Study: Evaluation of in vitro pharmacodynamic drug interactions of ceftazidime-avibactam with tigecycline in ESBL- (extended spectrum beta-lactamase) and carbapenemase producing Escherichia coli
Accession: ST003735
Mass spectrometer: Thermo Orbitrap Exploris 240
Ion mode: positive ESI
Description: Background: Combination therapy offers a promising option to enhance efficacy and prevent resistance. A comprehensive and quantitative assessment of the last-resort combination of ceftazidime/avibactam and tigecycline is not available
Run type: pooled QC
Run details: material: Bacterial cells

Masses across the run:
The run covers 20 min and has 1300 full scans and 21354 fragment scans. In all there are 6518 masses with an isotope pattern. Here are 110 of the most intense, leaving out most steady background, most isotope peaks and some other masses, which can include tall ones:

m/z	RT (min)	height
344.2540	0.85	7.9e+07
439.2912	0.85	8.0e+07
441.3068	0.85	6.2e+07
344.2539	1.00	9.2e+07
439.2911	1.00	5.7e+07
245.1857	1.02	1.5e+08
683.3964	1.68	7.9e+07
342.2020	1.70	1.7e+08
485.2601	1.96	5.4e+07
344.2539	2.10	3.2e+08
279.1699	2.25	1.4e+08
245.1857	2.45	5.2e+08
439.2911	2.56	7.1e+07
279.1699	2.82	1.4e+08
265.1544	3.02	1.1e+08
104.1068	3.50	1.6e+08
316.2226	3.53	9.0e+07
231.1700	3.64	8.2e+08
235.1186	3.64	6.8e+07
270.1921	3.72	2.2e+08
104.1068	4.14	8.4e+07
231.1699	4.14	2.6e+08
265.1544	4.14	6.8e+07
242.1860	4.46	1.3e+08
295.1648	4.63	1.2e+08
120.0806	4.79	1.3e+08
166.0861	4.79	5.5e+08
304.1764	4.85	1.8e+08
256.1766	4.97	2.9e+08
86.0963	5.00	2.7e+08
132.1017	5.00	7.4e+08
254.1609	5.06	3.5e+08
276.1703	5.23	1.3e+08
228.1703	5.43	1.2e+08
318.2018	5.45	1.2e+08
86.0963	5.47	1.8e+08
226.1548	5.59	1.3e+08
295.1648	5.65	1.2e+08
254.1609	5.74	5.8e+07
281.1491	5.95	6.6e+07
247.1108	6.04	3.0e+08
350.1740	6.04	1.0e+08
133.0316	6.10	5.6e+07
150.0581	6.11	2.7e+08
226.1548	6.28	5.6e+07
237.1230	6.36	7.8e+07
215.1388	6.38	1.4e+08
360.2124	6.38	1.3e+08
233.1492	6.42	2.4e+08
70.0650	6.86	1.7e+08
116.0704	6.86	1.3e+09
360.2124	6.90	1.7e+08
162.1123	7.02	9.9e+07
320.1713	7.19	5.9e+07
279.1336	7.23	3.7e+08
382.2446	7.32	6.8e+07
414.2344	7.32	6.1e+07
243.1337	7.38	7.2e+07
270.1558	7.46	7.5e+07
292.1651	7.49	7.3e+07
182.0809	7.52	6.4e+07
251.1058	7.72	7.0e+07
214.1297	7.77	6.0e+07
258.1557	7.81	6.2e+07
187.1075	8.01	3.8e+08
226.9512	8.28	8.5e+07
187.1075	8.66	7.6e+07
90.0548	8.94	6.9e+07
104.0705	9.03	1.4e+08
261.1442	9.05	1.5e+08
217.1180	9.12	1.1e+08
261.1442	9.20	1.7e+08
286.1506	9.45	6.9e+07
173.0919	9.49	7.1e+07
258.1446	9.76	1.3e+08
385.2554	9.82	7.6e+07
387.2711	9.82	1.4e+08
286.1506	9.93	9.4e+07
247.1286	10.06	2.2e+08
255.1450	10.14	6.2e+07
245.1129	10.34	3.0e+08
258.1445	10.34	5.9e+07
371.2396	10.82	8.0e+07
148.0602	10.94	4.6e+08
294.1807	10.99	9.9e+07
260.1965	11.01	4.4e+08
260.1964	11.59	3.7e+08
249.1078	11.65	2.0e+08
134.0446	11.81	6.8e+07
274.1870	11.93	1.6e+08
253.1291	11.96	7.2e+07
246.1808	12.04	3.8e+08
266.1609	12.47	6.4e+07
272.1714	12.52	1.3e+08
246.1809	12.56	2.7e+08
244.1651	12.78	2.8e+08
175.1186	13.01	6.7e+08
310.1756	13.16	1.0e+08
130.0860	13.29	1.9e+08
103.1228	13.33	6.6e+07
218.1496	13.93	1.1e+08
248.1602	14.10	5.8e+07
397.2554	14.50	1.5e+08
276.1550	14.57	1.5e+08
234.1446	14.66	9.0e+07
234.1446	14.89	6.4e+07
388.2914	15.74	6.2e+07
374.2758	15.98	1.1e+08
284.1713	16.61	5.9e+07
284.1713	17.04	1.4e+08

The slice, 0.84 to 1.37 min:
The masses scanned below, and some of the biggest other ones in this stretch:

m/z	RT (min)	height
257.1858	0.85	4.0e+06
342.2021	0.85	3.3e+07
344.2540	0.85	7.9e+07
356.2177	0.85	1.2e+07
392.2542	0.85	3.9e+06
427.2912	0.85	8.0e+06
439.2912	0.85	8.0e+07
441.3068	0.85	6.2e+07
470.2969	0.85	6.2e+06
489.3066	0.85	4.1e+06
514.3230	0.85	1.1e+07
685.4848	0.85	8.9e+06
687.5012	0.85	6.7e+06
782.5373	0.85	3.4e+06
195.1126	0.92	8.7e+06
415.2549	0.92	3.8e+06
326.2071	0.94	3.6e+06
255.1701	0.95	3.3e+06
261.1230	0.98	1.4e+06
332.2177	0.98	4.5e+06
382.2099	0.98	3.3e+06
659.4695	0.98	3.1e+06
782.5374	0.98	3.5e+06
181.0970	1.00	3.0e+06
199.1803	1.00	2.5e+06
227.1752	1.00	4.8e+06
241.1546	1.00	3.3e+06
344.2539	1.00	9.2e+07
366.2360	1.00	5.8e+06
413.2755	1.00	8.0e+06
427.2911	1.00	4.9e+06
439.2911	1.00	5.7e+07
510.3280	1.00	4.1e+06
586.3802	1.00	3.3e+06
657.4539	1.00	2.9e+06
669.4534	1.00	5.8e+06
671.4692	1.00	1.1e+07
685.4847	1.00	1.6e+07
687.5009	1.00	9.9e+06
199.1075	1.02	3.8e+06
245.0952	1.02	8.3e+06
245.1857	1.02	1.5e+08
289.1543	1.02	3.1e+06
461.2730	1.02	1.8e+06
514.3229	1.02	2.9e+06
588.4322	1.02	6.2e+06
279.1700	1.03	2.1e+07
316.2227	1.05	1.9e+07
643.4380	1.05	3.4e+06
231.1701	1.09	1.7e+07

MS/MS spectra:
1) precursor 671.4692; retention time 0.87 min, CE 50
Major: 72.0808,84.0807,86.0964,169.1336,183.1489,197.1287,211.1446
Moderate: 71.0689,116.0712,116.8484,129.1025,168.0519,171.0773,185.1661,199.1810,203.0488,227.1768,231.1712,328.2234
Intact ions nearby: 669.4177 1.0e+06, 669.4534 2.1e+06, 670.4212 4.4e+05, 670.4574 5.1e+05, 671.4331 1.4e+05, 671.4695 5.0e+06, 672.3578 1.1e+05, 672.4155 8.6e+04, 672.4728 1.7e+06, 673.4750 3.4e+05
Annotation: By mass alone: 169.1336 C9H17N2O+, 129.1025 C6H13N2O+, 86.0964 C5H12N+, 84.0807 C5H10N+, 72.0808 C4H10N+. Possible markers: 86.0964 (leucine or isoleucine immonium), 84.0807 (lysine or pipecolate immonium).

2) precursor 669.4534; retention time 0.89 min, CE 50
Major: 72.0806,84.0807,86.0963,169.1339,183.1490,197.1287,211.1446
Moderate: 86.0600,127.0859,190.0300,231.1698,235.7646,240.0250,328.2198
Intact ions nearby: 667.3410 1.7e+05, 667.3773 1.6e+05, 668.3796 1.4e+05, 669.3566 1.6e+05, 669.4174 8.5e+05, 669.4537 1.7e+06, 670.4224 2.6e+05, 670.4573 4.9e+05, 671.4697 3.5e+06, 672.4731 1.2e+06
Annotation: Ion formula probably C33H61N6O8+.
Assigned peaks:
  72.0806 C4H10N+
  84.0807 C5H10N+
  86.0600 C4H8NO+
  86.0963 C5H12N+
  127.0859 C6H11N2O+
  169.1339 C9H17N2O+
  183.1490 C10H19N2O+
  197.1287 C10H17N2O2+
  211.1446 C11H19N2O2+
  231.1698 C11H23N2O3+
  240.0250 C8H6N3O6+
  328.2198 C11H30N5O6+

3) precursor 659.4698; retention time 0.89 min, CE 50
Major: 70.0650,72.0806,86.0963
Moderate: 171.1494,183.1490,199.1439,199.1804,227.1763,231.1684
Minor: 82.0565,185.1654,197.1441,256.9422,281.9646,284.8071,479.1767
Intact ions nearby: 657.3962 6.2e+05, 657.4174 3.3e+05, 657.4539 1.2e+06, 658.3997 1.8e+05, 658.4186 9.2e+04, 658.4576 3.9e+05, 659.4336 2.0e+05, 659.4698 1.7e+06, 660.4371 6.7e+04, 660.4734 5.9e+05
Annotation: Ion formula probably C32H63N6O8+.
Chance of each structure for C16H31N3O4 [2M+H]+:
  Val-Leu-Val, CC(C)CC(NC(=O)C(N)C(C)C)C(=O)NC(C(=O)O)C(C)C, p=0.18
  Val-Val-Ile, CCC(C)C(NC(=O)C(NC(=O)C(N)C(C)C)C(C)C)C(=O)O, p=0.08
  Val-Ile-Val, CCC(C)C(NC(=O)C(N)C(C)C)C(=O)NC(C(=O)O)C(C)C, p=0.05
  Val-Val-Leu, CC(C)CC(NC(=O)C(NC(=O)C(N)C(C)C)C(C)C)C(=O)O, p=0.04
  other, p=0.65
Assigned peaks:
  70.0650 C4H8N+
  72.0806 C4H10N+
  86.0963 C5H12N+
  171.1494 C9H19N2O+
  183.1490 C10H19N2O+
  185.1654 C10H21N2O+
  199.1439 C10H19N2O2+
  199.1804 C11H23N2O+

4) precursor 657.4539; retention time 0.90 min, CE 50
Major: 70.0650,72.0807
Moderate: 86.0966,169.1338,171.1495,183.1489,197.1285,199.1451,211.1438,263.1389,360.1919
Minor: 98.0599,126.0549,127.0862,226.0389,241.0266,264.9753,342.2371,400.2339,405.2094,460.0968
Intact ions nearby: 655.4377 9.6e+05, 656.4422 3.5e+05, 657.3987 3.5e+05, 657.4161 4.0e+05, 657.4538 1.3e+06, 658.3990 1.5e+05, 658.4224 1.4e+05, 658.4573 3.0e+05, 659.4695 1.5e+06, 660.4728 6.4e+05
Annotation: By mass alone: 171.1495 C9H19N2O+, 169.1338 C9H17N2O+, 86.0966 C5H12N+, 72.0807 C4H10N+, 70.0650 C4H8N+. Possible markers: 70.0650 (proline immonium). Candidate ion formulas, none certain: C32H61N6O8+, score 0.43.

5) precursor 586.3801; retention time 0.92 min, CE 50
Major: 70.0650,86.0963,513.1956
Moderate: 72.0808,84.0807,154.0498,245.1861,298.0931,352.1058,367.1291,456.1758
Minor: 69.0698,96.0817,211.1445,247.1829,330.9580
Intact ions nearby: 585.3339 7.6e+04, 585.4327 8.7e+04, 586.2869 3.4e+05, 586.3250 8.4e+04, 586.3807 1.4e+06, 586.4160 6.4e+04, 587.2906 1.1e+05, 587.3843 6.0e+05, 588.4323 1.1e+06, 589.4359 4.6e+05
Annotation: Ion formula probably C28H52N5O8+. The call may need more than this one scan.
Assigned peaks:
  69.0698 C5H9+
  70.0650 C4H8N+
  72.0808 C4H10N+
  84.0807 C5H10N+
  86.0963 C5H12N+
  154.0498 C7H8NO3+
  245.1861 C12H25N2O3+
  298.0931 C14H12N5O3+

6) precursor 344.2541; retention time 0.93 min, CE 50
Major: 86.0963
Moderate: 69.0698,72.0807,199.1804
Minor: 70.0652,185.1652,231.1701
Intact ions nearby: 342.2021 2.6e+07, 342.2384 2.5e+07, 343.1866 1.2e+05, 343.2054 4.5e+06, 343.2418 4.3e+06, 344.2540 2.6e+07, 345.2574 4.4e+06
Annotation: Ion C17H34N3O4+, likely [M+H]+ of C17H33N3O4; structure open.
Chance of each structure for C17H33N3O4 [M+H]+:
  Ile-Ile-Val, CCC(C)C(N)C(=O)NC(C(=O)NC(C(=O)O)C(C)C)C(C)CC, p=0.18
  Leu-Ile-Val, CCC(C)C(NC(=O)C(N)CC(C)C)C(=O)NC(C(=O)O)C(C)C, p=0.07
  Ile-Leu-Val, CCC(C)C(N)C(=O)NC(CC(C)C)C(=O)NC(C(=O)O)C(C)C, p=0.07
  Leu-Leu-Val, CC(C)CC(N)C(=O)NC(CC(C)C)C(=O)NC(C(=O)O)C(C)C, p=0.05
  other, p=0.63
Assigned peaks:
  69.0698 C5H9+
  72.0807 C4H10N+
  86.0963 C5H12N+
  199.1804 C11H23N2O+ (loss of C6H11NO3)

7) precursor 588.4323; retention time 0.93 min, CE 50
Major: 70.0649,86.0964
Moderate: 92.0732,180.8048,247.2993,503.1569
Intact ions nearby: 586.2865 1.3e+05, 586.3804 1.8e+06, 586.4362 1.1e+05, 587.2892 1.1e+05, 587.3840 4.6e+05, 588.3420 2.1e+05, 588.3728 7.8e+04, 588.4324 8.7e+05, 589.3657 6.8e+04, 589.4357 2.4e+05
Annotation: By mass alone: 86.0964 C5H12N+, 70.0649 C4H8N+. Possible markers: 86.0964 (leucine or isoleucine immonium), 70.0649 (proline immonium).

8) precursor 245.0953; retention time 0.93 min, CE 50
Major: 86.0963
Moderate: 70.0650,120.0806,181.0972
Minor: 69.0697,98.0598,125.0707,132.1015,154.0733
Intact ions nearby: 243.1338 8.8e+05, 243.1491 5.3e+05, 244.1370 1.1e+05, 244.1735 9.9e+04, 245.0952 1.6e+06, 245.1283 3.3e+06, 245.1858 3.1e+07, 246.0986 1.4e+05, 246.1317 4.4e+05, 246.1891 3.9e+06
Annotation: Ion C10H17N2O3S+, likely [M+H]+ of C10H16N2O3S; structure open. Class: Carboxylic acids and derivatives. The spectrum may be mixed.
Chance of each structure for C10H16N2O3S [M+H]+:
  Cyclo(L-Pro-OMet), C[S+]([O-])CCC1NC(=O)C2CCCN2C1=O, p=0.15
  other, p=0.85
Assigned peaks:
  69.0697 C5H9+ (loss of C5H8N2O3S)
  70.0650 C4H8N+ (loss of C6H9NO3S)
  86.0963 C5H12N+ (loss of C5H5NO3S)
  120.0806 C8H10N+ (loss of C2H7NO3S)
  181.0972 C9H13N2O2+ (loss of CH4OS)

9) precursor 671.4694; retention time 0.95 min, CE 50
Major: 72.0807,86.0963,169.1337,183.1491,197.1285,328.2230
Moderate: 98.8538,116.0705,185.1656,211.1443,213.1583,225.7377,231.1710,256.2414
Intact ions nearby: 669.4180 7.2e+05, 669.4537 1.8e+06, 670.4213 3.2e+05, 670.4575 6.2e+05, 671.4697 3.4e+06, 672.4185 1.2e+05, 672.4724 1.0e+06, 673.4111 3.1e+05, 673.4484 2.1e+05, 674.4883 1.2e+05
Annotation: By mass alone: 169.1337 C9H17N2O+, 116.0705 C5H10NO2+, 86.0963 C5H12N+, 72.0807 C4H10N+. Possible markers: 86.0963 (leucine or isoleucine immonium). Candidate ion formulas, none certain: C33H63N6O8+, score 0.45.

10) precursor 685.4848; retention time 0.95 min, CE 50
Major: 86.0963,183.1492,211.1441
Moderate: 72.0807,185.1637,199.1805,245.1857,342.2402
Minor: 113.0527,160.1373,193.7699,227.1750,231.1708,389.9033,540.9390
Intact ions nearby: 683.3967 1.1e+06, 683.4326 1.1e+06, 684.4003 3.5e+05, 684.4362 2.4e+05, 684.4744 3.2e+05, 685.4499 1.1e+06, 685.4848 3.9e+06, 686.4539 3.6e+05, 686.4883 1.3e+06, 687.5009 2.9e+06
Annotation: By mass alone: 86.0963 C5H12N+, 72.0807 C4H10N+. Possible markers: 86.0963 (leucine or isoleucine immonium). Candidate ion formulas, none certain: C33H69N2O12+, score 0.17.

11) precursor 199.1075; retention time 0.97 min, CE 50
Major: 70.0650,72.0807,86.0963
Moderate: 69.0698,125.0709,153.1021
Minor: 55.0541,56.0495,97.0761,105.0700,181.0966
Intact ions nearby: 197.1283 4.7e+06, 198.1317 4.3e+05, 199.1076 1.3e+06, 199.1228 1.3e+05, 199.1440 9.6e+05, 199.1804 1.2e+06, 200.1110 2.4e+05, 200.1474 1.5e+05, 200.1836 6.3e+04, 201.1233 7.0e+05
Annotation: Ion C9H15N2O3+, likely [M+H]+ of C9H14N2O3; structure open. The spectrum may be mixed.
Assigned peaks:
  69.0698 C5H9+ (loss of C4H6N2O3)
  70.0650 C4H8N+ (loss of C5H7NO3)
  72.0807 C4H10N+ (loss of C5H5NO3)
  86.0963 C5H12N+ (loss of C4H3NO3)
  125.0709 C6H9N2O+ (loss of C3H6O2)
  153.1021 C8H13N2O+ (loss of CH2O2)
  181.0966 C9H13N2O2+ (loss of H2O)

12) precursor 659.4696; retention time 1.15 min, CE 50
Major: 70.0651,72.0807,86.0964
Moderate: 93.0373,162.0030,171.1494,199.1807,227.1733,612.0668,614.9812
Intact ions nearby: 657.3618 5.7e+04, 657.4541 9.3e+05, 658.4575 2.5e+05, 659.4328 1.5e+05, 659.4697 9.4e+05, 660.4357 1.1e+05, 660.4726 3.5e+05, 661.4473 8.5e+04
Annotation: Ion formula probably C32H63N6O8+.
Chance of each structure for C16H31N3O4 [2M+H]+:
  Val-Leu-Val, CC(C)CC(NC(=O)C(N)C(C)C)C(=O)NC(C(=O)O)C(C)C, p=0.18
  Val-Val-Ile, CCC(C)C(NC(=O)C(NC(=O)C(N)C(C)C)C(C)C)C(=O)O, p=0.08
  Val-Ile-Val, CCC(C)C(NC(=O)C(N)C(C)C)C(=O)NC(C(=O)O)C(C)C, p=0.05
  Val-Val-Leu, CC(C)CC(NC(=O)C(NC(=O)C(N)C(C)C)C(C)C)C(=O)O, p=0.04
  other, p=0.65
Assigned peaks:
  70.0651 C4H8N+
  72.0807 C4H10N+
  86.0964 C5H12N+
  162.0030 C4H4NO6+
  171.1494 C9H19N2O+
  199.1807 C11H23N2O+

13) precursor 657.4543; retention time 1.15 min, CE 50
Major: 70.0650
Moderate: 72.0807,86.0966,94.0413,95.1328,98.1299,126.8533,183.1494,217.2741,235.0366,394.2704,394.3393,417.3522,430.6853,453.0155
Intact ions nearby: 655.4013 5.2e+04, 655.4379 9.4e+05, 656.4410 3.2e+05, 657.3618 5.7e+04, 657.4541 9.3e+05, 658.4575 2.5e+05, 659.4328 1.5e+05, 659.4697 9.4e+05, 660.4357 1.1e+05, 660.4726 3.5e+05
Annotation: By mass alone: 86.0966 C5H12N+, 72.0807 C4H10N+, 70.0650 C4H8N+. Possible markers: 86.0966 (leucine or isoleucine immonium), 70.0650 (proline immonium).

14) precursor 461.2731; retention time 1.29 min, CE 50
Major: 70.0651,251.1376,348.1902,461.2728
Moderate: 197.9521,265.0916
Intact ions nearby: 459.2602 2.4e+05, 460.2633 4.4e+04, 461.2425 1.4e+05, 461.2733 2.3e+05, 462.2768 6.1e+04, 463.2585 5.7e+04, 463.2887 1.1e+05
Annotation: Ion C22H38N4NaO5+, likely [M+Na]+ of C22H38N4O5; structure open. Class: Polypeptides. Another ion of the same compound would help confirm this.
Assigned peaks:
  70.0651 C4H8N+
  265.0916 C11H16NNaO5+•
  348.1902 C18H29NaO5+•
  461.2728 C22H38N4NaO5+ precursor

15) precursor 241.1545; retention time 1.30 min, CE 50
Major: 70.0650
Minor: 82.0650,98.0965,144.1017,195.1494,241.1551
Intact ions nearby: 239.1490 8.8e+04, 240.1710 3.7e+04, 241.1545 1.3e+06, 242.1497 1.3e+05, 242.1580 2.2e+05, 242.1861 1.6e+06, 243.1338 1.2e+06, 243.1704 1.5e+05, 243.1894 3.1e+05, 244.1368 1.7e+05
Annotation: Ion C12H21N2O3+, likely [M+H]+ of C12H20N2O3; structure open. Class: Carboxylic acids and derivatives.
Chance of each structure for C12H20N2O3 [M+H]+:
  O=C(NC1(C(=O)O)CCCCC1)C1CCCN1, p=0.41
  other, p=0.59
Assigned peaks:
  70.0650 C4H8N+ (loss of C8H13NO3)
  82.0650 C5H8N+ (loss of C7H13NO3)
  241.1551 C12H21N2O3+ precursor

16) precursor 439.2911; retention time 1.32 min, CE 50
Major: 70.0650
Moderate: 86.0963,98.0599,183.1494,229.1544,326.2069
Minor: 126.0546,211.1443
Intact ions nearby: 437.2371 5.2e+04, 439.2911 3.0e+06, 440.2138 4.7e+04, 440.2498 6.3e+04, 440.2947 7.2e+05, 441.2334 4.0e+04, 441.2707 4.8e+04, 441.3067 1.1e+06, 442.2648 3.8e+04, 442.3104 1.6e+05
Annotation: Appears at about the same time as scan 14, and together they fit one molecule, C22H38N4O5, as [M+Na]+ there and [M+H]+ here. The ion is then C22H39N4O5+.
Chance of each structure for C22H38N4O5 [M+H]+:
  CC(C)CC(N)C(=O)N1CCCC1C(=O)N1CCCC1C(=O)NC(CC(C)C)C(=O)O, p=0.04
  CCC(C)C(NC(=O)C1CCCN1C(=O)C1CCCN1C(=O)C(N)CC(C)C)C(=O)O (in silico), p=0.04
  CCC(C)C(N)C(=O)N1CCCC1C(=O)N1CCCC1C(=O)NC(C(=O)O)C(C)CC (in silico), p=0.03
  CCC(C)C(N)C(=O)N1CCCC1C(=O)N1CCCC1C(=O)NC(CC(C)C)C(=O)O (in silico), p=0.03
  other, p=0.86
Assigned peaks:
  70.0650 C4H8N+
  86.0963 C5H12N+
  98.0599 C5H8NO+
  183.1494 C10H19N2O+
  229.1544 C11H21N2O3+
  326.2069 C16H28N3O4+ (loss of C6H11NO)

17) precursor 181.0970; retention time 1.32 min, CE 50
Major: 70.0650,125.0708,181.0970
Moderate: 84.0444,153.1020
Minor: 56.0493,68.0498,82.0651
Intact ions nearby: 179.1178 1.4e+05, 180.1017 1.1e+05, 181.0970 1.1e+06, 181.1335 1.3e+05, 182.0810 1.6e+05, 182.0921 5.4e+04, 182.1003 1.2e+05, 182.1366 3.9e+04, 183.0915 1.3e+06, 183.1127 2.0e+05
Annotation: This mass peaks at the same time as that of scan 11, and together they fit one molecule, C9H14N2O3, as [M+H]+ there and [M+H-H2O]+ here. That would make the ion C9H13N2O2+.
Assigned peaks:
  70.0650 C4H8N+ (loss of C5H5NO2)
  82.0651 C5H8N+ (loss of C4H5NO2)
  84.0444 C4H6NO+ (loss of C5H7NO)
  125.0708 C6H9N2O+ (loss of C3H4O)
  153.1020 C8H13N2O+ (loss of CO)
  181.0970 C9H13N2O2+ precursor

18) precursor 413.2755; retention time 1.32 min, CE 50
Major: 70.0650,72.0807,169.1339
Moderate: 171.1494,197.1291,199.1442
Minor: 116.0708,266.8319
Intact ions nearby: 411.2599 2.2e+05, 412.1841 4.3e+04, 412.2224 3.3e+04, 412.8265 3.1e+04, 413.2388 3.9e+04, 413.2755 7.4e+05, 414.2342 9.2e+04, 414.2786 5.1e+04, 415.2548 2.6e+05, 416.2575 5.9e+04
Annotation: Ion C20H37N4O5+, likely [M+H]+ of C20H36N4O5; structure open. Class: Polypeptides.
Chance of each structure for C20H36N4O5 [M+H]+:
  CC(C)C(NC(=O)C(NC(=O)C(NC(=O)C1CCCN1)C(C)C)C(C)C)C(=O)O (in silico), p=0.20
  other, p=0.80
Assigned peaks:
  70.0650 C4H8N+
  72.0807 C4H10N+
  116.0708 C5H10NO2+
  169.1339 C9H17N2O+
  171.1494 C9H19N2O+
  197.1291 C10H17N2O2+
  199.1442 C10H19N2O2+

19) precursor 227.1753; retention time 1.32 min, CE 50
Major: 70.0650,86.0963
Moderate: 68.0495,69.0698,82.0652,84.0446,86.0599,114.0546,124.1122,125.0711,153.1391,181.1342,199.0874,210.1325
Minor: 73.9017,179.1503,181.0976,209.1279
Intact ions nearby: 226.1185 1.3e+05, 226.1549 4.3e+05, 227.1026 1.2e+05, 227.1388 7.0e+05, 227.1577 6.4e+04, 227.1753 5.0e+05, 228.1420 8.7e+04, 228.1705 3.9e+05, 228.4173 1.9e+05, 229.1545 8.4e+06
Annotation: Ion formula C12H23N2O2+; adduct and structure open. Class: Carboxylic acids and derivatives.
Assigned peaks:
  68.0495 C4H6N+ (loss of C8H17NO2)
  69.0698 C5H9+ (loss of C7H14N2O2)
  70.0650 C4H8N+ (loss of C8H15NO2)
  82.0652 C5H8N+ (loss of C7H15NO2)
  84.0446 C4H6NO+ (loss of C8H17NO)
  86.0599 C4H8NO+ (loss of C8H15NO)
  86.0963 C5H12N+ (loss of C7H11NO2)
  114.0546 C5H8NO2+ (loss of C7H15N)
  124.1122 C8H14N+ (loss of C4H9NO2)
  125.0711 C6H9N2O+ (loss of C6H14O)
  153.1391 C9H17N2+ (loss of C3H6O2)
  181.1342 C10H17N2O+ (loss of C2H6O)

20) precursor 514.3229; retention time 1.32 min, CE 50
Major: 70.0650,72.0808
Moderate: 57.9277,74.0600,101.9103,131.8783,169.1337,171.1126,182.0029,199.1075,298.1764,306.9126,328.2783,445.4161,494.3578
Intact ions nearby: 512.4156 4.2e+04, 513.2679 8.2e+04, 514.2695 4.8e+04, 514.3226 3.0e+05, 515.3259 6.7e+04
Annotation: Ion C24H44N5O7+, likely [M+H]+ of C24H43N5O7; structure open. Class: Polypeptides.
Chance of each structure for C24H43N5O7 [M+H]+:
  CC(C)C(NC(=O)C(NC(=O)C(NC(=O)C1CCCN1C(=O)C(N)C(C)O)C(C)C)C(C)C)C(=O)O (in silico), p=0.22
  other, p=0.78
Assigned peaks:
  70.0650 C4H8N+
  72.0808 C4H10N+
  74.0600 C3H8NO+
  169.1337 C9H17N2O+
  171.1126 C8H15N2O2+
  199.1075 C9H15N2O3+
  298.1764 C14H24N3O4+

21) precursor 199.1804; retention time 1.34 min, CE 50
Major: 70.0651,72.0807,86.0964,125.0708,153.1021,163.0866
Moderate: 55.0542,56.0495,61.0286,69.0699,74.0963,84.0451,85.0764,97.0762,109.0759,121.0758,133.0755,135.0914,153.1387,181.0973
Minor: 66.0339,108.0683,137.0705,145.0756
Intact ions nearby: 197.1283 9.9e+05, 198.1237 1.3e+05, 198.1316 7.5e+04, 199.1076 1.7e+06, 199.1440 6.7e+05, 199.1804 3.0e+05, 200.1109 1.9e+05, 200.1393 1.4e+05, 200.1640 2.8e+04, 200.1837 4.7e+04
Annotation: This mass peaks at the same time as that of scan 3, which has this ion among its fragments, so it may be a piece broken off in the ion source. Without that clue: Ion formula C11H23N2O+; adduct and structure open.
Assigned peaks:
  55.0542 C4H7+ (loss of C7H16N2O)
  56.0495 C3H6N+ (loss of C8H17NO)
  66.0339 C4H4N+
  69.0699 C5H9+ (loss of C6H14N2O)
  70.0651 C4H8N+ (loss of C7H15NO)
  72.0807 C4H10N+ (loss of C7H13NO)
  74.0963 C4H12N+ (loss of C7H11NO)
  84.0451 C4H6NO+ (loss of C7H17N)
  85.0764 C4H9N2+ (loss of C7H14O)
  86.0964 C5H12N+ (loss of C6H11NO)
  97.0762 C5H9N2+ (loss of C6H14O)
  109.0759 C6H9N2+
  153.1387 C9H17N2+ (loss of C2H6O)

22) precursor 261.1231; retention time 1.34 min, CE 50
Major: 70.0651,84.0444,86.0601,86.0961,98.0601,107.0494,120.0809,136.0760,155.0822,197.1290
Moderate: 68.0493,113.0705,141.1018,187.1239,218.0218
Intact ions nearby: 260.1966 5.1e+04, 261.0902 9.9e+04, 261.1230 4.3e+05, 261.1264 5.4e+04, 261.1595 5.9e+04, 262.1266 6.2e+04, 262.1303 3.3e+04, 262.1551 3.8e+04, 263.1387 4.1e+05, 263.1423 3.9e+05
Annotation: [M+H]+ of C14H16N2O3: cyclo(tyrosyl-prolyl), O=C1NC(Cc2ccc(O)cc2)C(=O)N2CCCC12, or an isomer much like it. Class: Carboxylic acids and derivatives.
Assigned peaks:
  68.0493 C4H6N+ (loss of C10H11NO3)
  70.0651 C4H8N+ (loss of C10H9NO3)
  84.0444 C4H6NO+ (loss of C10H11NO2)
  86.0601 C4H8NO+ (loss of C10H9NO2)
  86.0961 C5H12N+ (loss of C9H5NO3)
  98.0601 C5H8NO+ (loss of C9H9NO2)
  107.0494 C7H7O+ (loss of C7H10N2O2)
  113.0705 C5H9N2O+ (loss of C9H8O2)
  120.0809 C8H10N+ (loss of C6H7NO3)
  136.0760 C8H10NO+ (loss of C6H7NO2)
  141.1018 C7H13N2O+ (loss of C7H4O2)
  155.0822 C7H11N2O2+ (loss of C7H6O)

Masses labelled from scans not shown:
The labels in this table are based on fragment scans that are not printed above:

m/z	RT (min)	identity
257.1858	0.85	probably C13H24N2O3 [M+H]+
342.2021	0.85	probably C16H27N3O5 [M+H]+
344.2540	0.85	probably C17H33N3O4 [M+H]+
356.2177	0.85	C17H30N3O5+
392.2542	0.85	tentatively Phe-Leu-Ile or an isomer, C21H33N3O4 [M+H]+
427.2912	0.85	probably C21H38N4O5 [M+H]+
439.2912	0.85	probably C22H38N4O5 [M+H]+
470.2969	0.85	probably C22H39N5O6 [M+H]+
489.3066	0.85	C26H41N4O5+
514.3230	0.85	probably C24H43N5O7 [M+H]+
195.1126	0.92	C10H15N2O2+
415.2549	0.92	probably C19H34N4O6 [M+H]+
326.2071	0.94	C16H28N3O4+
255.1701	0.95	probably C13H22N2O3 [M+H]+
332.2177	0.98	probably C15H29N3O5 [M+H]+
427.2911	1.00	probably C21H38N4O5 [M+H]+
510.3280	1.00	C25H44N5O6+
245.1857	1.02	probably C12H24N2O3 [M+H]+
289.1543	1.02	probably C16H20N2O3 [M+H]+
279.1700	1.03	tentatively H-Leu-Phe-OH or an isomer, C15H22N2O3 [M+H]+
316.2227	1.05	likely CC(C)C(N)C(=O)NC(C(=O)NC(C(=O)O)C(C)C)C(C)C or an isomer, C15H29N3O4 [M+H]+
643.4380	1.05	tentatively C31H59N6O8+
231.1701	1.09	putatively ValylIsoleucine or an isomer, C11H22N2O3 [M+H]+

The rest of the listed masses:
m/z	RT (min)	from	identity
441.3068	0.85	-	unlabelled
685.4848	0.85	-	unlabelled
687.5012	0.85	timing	probably [2M+H]+ of the molecule that gives 344.2540 (C17H33N3O4)
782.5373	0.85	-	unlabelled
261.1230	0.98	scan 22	cyclo(tyrosyl-prolyl) or an isomer, C14H16N2O3 [M+H]+
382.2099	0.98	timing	probably [M+K]+ of the molecule that gives 344.2539 (C17H33N3O4)
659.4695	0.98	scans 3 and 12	tentatively C32H63N6O8+
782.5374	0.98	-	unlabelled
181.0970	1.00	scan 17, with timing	probably [M+H-H2O]+ of the molecule that gives 199.1075 (C9H14N2O3)
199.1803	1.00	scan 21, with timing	C11H23N2O+, probably an in-source fragment of the molecule that gives 659.4695 (tentatively C32H63N6O8+)
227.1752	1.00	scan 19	C12H23N2O2+
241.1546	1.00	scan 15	probably C12H20N2O3 [M+H]+
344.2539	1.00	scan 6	probably C17H33N3O4 [M+H]+
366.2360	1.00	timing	probably [M+Na]+ of the molecule that gives 344.2539 (C17H33N3O4)
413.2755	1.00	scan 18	probably C20H36N4O5 [M+H]+
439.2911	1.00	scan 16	probably C22H38N4O5 [M+H]+
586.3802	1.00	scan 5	tentatively C28H52N5O8+
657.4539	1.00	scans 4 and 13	unlabelled
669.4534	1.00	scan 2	tentatively C33H61N6O8+
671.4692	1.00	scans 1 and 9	unlabelled
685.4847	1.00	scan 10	unlabelled
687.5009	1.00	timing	probably [2M+H]+ of the molecule that gives 344.2539 (C17H33N3O4)
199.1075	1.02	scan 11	probably C9H14N2O3 [M+H]+ (the spectrum may be mixed)
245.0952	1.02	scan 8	probably C10H16N2O3S [M+H]+ (the spectrum may be mixed)
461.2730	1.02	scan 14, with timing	probably [M+Na]+ of the molecule that gives 439.2911 (C22H38N4O5)
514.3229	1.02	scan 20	probably C24H43N5O7 [M+H]+
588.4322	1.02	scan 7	unlabelled

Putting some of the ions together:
- At 0.85 min, 2 masses probably come from one molecule, C17H33N3O4: 344.2540 [M+H]+ and 687.5012 [2M+H]+.
- At 1.00 min, 4 masses probably come from one molecule, C17H33N3O4: 344.2539 [M+H]+, 366.2360 [M+Na]+, 382.2099 [M+K]+ and 687.5009 [2M+H]+.
- At 1.00 min, 2 masses probably come from one molecule, C22H38N4O5: 439.2911 [M+H]+ and 461.2730 [M+Na]+.
- At 1.02 min, 2 masses probably come from one molecule, C9H14N2O3: 199.1075 [M+H]+ and 181.0970 [M+H-H2O]+.